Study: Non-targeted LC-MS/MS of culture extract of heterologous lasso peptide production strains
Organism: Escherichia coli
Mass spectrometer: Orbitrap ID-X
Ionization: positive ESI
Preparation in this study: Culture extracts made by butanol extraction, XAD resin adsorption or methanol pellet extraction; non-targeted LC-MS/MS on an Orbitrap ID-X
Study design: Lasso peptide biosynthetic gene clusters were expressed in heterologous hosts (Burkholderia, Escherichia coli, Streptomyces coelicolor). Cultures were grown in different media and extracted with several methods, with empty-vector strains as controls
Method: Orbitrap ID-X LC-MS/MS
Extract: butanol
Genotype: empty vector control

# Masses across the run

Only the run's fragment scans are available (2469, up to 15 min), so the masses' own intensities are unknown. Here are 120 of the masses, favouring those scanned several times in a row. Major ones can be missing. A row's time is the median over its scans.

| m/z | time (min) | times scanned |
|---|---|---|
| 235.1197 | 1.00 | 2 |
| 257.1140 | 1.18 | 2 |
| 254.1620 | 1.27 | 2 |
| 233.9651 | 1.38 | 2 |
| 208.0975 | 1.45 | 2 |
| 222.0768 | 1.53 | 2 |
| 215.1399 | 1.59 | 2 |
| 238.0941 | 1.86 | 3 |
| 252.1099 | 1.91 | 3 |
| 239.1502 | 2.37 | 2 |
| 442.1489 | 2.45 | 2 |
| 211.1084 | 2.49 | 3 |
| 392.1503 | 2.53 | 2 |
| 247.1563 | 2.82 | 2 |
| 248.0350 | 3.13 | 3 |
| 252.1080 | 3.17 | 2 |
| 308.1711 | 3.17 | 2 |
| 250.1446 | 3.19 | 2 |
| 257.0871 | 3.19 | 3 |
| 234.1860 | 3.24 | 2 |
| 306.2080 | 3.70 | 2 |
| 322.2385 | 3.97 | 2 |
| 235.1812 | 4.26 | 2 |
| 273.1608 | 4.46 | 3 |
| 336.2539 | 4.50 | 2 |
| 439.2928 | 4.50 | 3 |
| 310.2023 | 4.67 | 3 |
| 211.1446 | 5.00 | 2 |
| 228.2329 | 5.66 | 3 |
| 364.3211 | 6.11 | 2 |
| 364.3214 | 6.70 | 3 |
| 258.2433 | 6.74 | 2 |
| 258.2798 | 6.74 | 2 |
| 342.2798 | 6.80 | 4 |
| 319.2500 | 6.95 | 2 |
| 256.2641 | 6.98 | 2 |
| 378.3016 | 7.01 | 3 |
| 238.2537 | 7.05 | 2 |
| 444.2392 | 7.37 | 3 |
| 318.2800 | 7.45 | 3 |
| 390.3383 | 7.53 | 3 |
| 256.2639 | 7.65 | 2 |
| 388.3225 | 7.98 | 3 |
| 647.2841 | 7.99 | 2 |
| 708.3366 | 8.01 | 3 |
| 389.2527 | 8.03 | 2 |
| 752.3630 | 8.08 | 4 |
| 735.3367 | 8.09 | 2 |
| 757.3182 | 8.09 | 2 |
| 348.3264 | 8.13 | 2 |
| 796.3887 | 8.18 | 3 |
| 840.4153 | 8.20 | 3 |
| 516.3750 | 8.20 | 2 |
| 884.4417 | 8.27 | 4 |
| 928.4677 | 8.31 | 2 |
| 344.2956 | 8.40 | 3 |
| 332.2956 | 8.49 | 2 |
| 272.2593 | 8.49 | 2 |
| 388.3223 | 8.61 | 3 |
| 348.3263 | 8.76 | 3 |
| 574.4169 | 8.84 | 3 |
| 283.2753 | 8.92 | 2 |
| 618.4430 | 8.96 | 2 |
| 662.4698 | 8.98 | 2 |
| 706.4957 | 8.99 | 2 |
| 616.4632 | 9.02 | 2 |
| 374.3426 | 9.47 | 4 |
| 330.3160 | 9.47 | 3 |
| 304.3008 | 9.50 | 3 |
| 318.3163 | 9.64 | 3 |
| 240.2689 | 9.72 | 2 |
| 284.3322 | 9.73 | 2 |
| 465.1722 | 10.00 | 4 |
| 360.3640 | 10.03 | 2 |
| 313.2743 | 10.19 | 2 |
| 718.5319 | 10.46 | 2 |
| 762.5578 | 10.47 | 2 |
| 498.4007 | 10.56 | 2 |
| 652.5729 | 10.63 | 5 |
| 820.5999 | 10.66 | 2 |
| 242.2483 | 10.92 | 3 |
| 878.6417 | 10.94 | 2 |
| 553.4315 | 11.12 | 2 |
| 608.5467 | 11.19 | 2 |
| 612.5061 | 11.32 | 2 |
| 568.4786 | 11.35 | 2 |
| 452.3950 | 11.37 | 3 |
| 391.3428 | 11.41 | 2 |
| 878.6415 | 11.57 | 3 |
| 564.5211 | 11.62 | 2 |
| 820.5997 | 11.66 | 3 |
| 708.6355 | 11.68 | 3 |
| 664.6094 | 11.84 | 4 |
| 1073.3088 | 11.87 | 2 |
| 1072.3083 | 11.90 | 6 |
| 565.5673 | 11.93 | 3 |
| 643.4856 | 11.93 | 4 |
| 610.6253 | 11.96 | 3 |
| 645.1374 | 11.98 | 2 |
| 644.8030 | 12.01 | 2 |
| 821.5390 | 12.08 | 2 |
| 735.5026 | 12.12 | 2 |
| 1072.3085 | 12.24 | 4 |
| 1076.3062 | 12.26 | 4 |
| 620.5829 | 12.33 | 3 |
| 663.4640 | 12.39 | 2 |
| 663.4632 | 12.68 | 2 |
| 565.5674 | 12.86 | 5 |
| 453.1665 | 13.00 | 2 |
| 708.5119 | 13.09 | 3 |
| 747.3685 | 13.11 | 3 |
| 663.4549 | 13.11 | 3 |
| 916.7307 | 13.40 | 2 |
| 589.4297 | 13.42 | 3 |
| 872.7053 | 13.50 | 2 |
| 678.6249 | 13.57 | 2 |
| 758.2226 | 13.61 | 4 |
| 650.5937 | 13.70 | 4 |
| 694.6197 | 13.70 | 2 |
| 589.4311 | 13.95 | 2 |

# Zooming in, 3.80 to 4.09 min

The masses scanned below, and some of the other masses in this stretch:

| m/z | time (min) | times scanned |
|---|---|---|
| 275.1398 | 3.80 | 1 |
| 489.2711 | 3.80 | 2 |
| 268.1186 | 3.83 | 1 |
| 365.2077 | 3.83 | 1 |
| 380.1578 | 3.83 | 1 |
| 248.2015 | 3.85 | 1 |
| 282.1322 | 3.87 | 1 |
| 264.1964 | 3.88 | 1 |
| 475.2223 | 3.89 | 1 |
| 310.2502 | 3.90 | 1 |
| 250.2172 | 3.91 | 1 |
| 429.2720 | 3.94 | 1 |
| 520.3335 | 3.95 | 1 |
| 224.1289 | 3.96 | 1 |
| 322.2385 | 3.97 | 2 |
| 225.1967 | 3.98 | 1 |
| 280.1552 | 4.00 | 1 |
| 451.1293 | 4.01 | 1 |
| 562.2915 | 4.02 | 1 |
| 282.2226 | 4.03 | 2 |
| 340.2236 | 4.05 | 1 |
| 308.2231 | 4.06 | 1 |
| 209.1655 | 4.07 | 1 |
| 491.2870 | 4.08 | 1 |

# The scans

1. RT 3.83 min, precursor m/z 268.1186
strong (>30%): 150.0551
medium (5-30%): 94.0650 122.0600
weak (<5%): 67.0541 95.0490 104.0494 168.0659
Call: The ion is C13H18NO5+. Estimated probability 1.00.
Peak assignments: 150.0551 = C8H8NO2+ | 122.0600 = C7H8NO+ | 94.0650 = C6H8N+

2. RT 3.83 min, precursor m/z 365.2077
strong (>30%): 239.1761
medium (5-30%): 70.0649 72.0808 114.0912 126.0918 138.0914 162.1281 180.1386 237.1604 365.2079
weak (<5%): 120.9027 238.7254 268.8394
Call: Precursor loses C8H13NO5 to 162.1281. Candidate ion formulas, none certain: C19H29N2O5+ 0.85. Top candidate: [M+H]+ of C19H28N2O5. Under C19H29N2O5+: assigned product ions: 239.1761 C13H23N2O2+, 237.1604 C13H21N2O2+, 180.1386 C11H18NO+, 162.1281 C11H16N+, 138.0914 C8H12NO+, 126.0918 C7H12NO+, 114.0912 C6H12NO+, 72.0808 C4H10N+, 70.0649 C4H8N+. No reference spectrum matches.

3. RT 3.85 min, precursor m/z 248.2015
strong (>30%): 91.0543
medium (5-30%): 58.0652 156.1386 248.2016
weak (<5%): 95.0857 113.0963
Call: C16H26NO+; most likely C16H26NO as [M]+. No structure assigned. Estimated probability 0.86. Class: Benzene and substituted derivatives.
Peak assignments: 248.2016 = precursor | 156.1386 = C9H18NO+ (loss of C7H8) | 113.0963 = C7H13O+ | 91.0543 = C7H7+ | 58.0652 = C3H8N+
Candidates for C16H26NO [M]+, with the chance of each: CC(=O)CCCCC[N+](C)(C)Cc1ccccc1 (in silico) (0.23) | not listed (0.77)

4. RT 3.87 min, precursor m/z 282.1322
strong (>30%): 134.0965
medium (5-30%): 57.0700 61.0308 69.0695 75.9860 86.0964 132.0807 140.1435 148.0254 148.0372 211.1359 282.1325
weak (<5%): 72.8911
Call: Small ions: 140.1435 C9H18N+, 134.0965 C9H12N+, 132.0807 C9H10N+, 86.0964 C5H12N+, 69.0695 C5H9+, 57.0700 C4H9+. Candidate ion formulas, none certain: C18H20NS+ 0.36; C12H21NNaO5+ 0.08. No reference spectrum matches.

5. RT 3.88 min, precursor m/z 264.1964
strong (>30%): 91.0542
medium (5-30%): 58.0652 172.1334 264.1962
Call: C16H26NO2+; most likely C16H26NO2 as [M]+. No structure assigned. Estimated probability 0.91. Class: Benzene and substituted derivatives.
Peak assignments: 264.1962 = precursor | 172.1334 = C9H18NO2+ (loss of C7H8) | 91.0542 = C7H7+ | 58.0652 = C3H8N+
Candidates for C16H26NO2 [M]+, with the chance of each: C[N+](C)(CCCCCCC(=O)O)Cc1ccccc1 (in silico) (0.18) | not listed (0.82)

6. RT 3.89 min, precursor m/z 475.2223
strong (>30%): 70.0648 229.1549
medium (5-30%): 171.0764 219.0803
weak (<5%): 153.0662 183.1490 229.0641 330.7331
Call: The ion is C20H35N4O7S+. Estimated probability 1.00.
Peak assignments: 229.1549 = C11H21N2O3+ | 183.1490 = C10H19N2O+ | 171.0764 = C7H11N2O3+ | 70.0648 = C4H8N+

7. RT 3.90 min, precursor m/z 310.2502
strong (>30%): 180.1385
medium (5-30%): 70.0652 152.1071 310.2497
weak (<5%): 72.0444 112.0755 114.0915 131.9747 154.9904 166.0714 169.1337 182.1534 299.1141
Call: Small ions: 152.1071 C9H14NO+, 70.0652 C4H8N+. Candidate ion formulas, none certain: C17H32N3O2+ 0.24. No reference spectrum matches.

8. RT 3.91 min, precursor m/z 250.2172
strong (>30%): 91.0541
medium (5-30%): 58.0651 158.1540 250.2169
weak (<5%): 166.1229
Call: C16H28NO+; most likely C16H27NO as [M+H]+. No structure assigned. Estimated probability 0.90. Class: Benzene and substituted derivatives.
Peak assignments: 250.2169 = precursor | 158.1540 = C9H20NO+ (loss of C7H8) | 91.0541 = C7H7+ | 58.0651 = C3H8N+

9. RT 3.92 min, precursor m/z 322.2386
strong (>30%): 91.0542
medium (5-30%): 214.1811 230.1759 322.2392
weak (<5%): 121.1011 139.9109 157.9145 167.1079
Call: The ion is C19H32NO3+. Estimated probability 1.00.
Peak assignments: 322.2392 = precursor | 230.1759 = C12H24NO3+ (loss of C7H8) | 91.0542 = C7H7+

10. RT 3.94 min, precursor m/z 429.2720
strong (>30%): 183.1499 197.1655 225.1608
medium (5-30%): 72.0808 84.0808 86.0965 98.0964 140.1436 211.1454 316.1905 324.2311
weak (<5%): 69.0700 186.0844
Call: Tentative composition C20H37N4O6+. Estimated probability 0.61.
Peak assignments: 316.1905 = C19H26NO3+ | 197.1655 = C11H21N2O+ | 183.1499 = C10H19N2O+ | 140.1436 = C9H18N+ | 98.0964 = C6H12N+ | 86.0965 = C5H12N+ | 84.0808 = C5H10N+ | 72.0808 = C4H10N+ | 69.0700 = C5H9+

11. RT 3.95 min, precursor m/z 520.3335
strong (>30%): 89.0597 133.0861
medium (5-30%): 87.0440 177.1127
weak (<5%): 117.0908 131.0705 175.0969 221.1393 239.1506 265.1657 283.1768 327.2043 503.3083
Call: Neutral formula C22H46O12 ([M+NH4]+); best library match undecaethylene glycol, SMILES OCCOCCOCCOCCOCCOCCOCCOCCOCCOCCOCCO. Compound class: Organic oxygen compounds / Organooxygen compounds.
Peak assignments: 221.1393 = C10H21O5+ | 177.1127 = C8H17O4+ | 175.0969 = C8H15O4+ | 133.0861 = C6H13O3+ | 131.0705 = C6H11O3+ | 89.0597 = C4H9O2+ | 87.0440 = C4H7O2+

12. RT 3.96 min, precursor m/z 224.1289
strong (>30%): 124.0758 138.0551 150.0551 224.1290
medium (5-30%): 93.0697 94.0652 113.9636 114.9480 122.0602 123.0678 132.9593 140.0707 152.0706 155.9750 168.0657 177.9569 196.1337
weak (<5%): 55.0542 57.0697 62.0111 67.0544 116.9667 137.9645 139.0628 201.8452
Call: The ion is C12H18NO3+. Estimated probability 0.99. Class: Pyridines and derivatives.
Peak assignments: 224.1290 = precursor | 196.1337 = C11H18NO2+ (loss of CO) | 168.0657 = C8H10NO3+ (loss of C4H8) | 152.0706 = C8H10NO2+ (loss of C4H8O) | 150.0551 = C8H8NO2+ (loss of C4H10O) | 140.0707 = C7H10NO2+ (loss of C5H8O) | 138.0551 = C7H8NO2+ (loss of C5H10O) | 124.0758 = C7H10NO+ | 123.0678 = C7H9NO+• | 122.0602 = C7H8NO+ | 94.0652 = C6H8N+ | 93.0697 = C7H9+ | 67.0544 = C5H7+ | 57.0697 = C4H9+ | 55.0542 = C4H7+

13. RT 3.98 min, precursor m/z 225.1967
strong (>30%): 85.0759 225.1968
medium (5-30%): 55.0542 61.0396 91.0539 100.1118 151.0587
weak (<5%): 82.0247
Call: Tentatively Dicyclohexylurea, O=C(NC1CCCCC1)NC1CCCCC1 (C13H24N2O, [M+H]+). Estimated probability 0.61.
Peak assignments: 225.1968 = precursor | 100.1118 = C6H14N+ | 91.0539 = C7H7+ | 85.0759 = C4H9N2+ | 55.0542 = C4H7+
Candidates for C13H24N2O [M+H]+, with the chance of each: Dicyclohexylurea, O=C(NC1CCCCC1)NC1CCCCC1 (0.61) | not listed (0.39)

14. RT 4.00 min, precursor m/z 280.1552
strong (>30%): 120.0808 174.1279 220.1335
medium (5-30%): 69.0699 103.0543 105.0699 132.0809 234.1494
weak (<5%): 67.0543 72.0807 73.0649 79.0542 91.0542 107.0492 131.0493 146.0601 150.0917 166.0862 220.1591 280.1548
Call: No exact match. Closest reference: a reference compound, CC(Cc1ccccc1)NC(CC(=O)O)C(=O)O ([M+H]+ 252.1230), shifted by +28.0313 (+C2H4). 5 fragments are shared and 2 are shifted. So [M+H]+ of C15H21NO4. The scaffold is a hypothesis.
Peak assignments: 280.1548 = precursor | 234.1494 = C14H20NO2+ (loss of CH2O2) | 220.1335 = C13H18NO2+ (loss of C2H4O2) | 174.1279 = C12H16N+ | 166.0862 = C9H12NO2+ | 120.0808 = C8H10N+ | 105.0699 = C8H9+ | 91.0542 = C7H7+

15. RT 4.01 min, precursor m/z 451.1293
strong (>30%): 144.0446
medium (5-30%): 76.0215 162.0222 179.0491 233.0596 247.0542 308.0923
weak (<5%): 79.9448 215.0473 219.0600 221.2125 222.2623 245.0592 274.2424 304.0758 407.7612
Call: C19H23N4O7S+; most likely C19H22N4O7S as [M+H]+. No structure assigned. Estimated probability 0.98. Class: Carboxylic acids and derivatives.
Peak assignments: 308.0923 = C18H14NO4+ | 247.0542 = C12H11N2O2S+ | 162.0222 = C5H8NO3S+ | 144.0446 = C9H6NO+ | 76.0215 = C2H6NS+
Candidates for C19H22N4O7S [M+H]+, with the chance of each: NC(CCC(=O)NC(CSC(=O)c1c[nH]c2ccccc12)C(=O)NCC(=O)O)C(=O)O (in silico) (0.12) | O=C(O)CNC(=O)C(CS)NC(=O)CCC(NC(=O)c1c[nH]c2ccccc12)C(=O)O (in silico) (0.08) | not listed (0.80)

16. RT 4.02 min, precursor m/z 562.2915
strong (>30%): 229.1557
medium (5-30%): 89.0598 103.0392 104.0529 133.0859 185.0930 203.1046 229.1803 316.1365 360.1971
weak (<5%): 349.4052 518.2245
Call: Tentative composition C24H44N5O8S+. This scan alone may not settle the call.

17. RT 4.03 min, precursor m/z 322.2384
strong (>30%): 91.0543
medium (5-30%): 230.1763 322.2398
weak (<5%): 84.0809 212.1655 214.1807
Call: The ion is C19H32NO3+. Estimated probability 1.00.
Peak assignments: 322.2398 = precursor | 91.0543 = C7H7+

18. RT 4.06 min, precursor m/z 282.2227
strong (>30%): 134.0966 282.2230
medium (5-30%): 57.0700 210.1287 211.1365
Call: [M+H]+ of C20H27N, probably DBDPA, CC(C)(C)c1ccc(Nc2ccc(C(C)(C)C)cc2)cc1. Estimated probability 0.83. Class: Benzene and substituted derivatives.
Peak assignments: 282.2230 = precursor | 134.0966 = C9H12N+ | 57.0700 = C4H9+
Candidates for C20H27N [M+H]+, with the chance of each: DBDPA, CC(C)(C)c1ccc(Nc2ccc(C(C)(C)C)cc2)cc1 (0.83) | not listed (0.17)

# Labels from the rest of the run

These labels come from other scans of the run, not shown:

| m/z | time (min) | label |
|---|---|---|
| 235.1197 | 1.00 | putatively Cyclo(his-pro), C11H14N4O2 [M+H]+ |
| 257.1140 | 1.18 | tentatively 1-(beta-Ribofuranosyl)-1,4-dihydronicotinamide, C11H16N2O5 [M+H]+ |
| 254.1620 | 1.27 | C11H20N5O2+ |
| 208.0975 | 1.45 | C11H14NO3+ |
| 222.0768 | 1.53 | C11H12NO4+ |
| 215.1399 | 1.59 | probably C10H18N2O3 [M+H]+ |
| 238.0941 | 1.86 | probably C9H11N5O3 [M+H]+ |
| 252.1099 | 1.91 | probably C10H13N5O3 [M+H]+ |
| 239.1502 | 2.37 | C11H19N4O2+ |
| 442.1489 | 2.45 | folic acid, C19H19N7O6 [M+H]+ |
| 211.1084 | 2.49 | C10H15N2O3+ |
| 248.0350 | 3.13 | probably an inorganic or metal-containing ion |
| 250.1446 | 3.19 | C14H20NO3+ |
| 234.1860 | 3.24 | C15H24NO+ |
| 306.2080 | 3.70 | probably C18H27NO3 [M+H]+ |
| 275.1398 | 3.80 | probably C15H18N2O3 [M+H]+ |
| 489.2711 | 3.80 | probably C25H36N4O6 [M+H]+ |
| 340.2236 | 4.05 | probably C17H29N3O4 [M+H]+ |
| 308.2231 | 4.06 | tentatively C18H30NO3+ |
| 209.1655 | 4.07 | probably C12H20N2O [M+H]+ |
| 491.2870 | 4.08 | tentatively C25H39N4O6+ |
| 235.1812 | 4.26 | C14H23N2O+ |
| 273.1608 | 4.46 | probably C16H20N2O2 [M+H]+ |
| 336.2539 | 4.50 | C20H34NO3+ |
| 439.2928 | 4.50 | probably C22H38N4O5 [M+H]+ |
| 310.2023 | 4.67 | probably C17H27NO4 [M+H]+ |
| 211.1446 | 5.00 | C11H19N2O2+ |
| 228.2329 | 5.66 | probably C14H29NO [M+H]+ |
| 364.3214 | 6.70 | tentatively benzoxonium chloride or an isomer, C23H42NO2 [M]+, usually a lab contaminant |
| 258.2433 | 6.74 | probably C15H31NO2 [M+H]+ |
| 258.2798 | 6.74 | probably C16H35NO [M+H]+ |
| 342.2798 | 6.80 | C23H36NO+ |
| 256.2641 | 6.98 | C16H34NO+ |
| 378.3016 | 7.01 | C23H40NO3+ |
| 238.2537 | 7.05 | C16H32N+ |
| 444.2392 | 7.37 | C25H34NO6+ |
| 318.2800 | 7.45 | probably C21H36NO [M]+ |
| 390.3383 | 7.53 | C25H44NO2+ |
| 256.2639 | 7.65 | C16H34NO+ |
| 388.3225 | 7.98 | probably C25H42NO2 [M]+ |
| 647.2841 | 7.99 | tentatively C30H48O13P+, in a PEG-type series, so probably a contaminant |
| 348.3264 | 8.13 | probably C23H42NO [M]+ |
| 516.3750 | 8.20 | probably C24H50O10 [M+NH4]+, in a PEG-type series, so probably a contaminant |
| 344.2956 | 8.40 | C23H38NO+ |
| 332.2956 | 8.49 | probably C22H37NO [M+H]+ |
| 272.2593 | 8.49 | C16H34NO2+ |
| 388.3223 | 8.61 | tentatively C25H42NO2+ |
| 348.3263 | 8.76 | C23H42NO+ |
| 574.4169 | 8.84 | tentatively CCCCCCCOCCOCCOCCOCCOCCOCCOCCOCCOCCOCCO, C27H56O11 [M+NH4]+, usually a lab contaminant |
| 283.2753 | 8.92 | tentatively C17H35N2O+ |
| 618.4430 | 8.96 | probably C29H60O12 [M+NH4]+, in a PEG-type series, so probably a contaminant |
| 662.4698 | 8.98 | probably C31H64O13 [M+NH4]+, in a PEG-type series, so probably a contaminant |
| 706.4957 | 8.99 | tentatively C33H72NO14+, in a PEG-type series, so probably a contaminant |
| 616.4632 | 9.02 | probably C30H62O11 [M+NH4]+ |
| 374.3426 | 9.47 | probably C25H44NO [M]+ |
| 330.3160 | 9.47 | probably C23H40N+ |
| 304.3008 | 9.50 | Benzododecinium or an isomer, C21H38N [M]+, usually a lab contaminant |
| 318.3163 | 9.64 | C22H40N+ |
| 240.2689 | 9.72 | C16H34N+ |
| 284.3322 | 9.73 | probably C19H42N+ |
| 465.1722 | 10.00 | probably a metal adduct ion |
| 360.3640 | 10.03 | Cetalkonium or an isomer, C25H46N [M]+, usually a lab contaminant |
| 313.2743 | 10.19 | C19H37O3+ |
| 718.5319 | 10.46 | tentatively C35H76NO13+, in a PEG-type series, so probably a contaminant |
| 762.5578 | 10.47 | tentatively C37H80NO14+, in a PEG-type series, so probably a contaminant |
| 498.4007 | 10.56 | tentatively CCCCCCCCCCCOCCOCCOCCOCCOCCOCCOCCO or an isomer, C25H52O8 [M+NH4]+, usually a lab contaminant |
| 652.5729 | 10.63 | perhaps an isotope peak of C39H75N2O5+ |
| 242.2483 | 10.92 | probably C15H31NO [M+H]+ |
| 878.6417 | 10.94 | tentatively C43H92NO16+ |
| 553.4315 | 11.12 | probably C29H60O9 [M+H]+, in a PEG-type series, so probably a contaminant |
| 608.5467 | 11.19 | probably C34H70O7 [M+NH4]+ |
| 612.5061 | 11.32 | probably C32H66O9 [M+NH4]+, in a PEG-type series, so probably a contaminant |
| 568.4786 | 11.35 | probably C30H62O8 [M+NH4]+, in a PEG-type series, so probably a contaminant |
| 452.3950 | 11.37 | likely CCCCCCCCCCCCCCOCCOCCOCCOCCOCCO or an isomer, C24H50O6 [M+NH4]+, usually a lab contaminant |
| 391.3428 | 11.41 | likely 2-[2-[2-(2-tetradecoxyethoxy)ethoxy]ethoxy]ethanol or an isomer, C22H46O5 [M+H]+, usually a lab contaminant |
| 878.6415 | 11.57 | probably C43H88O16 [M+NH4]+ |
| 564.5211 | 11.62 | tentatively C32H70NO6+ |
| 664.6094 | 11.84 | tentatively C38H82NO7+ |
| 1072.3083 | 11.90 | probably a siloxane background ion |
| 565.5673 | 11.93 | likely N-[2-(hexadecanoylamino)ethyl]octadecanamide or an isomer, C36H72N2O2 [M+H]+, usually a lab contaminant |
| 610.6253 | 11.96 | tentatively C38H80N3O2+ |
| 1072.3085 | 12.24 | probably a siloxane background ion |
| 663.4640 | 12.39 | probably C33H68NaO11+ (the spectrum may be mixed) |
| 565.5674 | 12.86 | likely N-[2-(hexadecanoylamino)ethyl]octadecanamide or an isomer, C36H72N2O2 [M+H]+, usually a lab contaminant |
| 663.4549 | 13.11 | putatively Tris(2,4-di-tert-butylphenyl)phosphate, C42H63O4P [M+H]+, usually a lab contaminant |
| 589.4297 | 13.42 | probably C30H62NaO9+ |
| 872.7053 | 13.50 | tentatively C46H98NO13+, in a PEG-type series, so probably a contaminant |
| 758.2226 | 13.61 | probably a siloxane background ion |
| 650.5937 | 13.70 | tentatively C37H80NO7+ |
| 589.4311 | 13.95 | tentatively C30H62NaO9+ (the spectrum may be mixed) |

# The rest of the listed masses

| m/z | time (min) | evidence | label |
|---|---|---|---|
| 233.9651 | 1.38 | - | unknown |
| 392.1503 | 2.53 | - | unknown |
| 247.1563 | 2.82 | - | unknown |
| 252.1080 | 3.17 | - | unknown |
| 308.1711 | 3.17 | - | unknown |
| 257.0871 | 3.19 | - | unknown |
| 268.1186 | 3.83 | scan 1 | C13H18NO5+ |
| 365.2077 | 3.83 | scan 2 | unknown |
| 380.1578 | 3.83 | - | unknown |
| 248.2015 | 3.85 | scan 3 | probably C16H26NO [M]+ |
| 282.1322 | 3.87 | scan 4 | unknown |
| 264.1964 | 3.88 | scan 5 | probably C16H26NO2 [M]+ |
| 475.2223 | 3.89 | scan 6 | C20H35N4O7S+ |
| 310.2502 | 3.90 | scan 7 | unknown |
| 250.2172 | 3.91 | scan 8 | probably C16H27NO [M+H]+ |
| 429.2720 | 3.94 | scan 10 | tentatively C20H37N4O6+ |
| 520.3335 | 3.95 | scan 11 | putatively undecaethylene glycol, C22H46O12 [M+NH4]+, usually a lab contaminant |
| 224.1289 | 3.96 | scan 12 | C12H18NO3+ |
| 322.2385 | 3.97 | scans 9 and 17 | C19H32NO3+ |
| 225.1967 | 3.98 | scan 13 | tentatively Dicyclohexylurea, C13H24N2O [M+H]+, usually a lab contaminant |
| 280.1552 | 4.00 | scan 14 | probably C15H21NO4 [M+H]+ |
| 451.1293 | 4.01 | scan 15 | probably C19H22N4O7S [M+H]+ |
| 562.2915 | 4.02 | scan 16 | tentatively C24H44N5O8S+ |
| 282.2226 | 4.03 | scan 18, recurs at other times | likely DBDPA, C20H27N [M+H]+, usually a lab contaminant (perhaps background, or a peak's tail) |
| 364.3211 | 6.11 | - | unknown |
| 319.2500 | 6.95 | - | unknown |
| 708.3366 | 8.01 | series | probably a PEG-type polymer or detergent, in a series 44.026 Da apart in neutral mass |
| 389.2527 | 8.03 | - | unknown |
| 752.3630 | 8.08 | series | probably a PEG-type polymer or detergent, in a series 44.026 Da apart in neutral mass |
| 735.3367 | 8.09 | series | probably a PEG-type polymer or detergent, in a series 44.026 Da apart in neutral mass |
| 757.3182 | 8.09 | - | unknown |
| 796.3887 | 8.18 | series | probably a PEG-type polymer or detergent, in a series 44.026 Da apart in neutral mass |
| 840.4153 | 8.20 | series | probably a PEG-type polymer or detergent, in a series 44.026 Da apart in neutral mass |
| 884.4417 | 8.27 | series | probably a PEG-type polymer or detergent, in a series 44.026 Da apart in neutral mass |
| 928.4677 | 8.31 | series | probably a PEG-type polymer or detergent, in a series 44.026 Da apart in neutral mass |
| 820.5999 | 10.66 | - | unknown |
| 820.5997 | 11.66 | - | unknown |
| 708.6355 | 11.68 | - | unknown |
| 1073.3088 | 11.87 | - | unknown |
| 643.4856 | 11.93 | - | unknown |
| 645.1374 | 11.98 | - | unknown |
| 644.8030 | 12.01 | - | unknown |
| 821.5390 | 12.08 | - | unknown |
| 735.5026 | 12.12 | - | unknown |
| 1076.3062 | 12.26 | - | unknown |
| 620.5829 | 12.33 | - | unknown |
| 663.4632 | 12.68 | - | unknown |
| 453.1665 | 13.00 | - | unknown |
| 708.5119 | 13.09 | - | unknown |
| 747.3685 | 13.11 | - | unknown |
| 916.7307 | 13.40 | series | probably a PEG-type polymer or detergent, in a series 44.026 Da apart in neutral mass |
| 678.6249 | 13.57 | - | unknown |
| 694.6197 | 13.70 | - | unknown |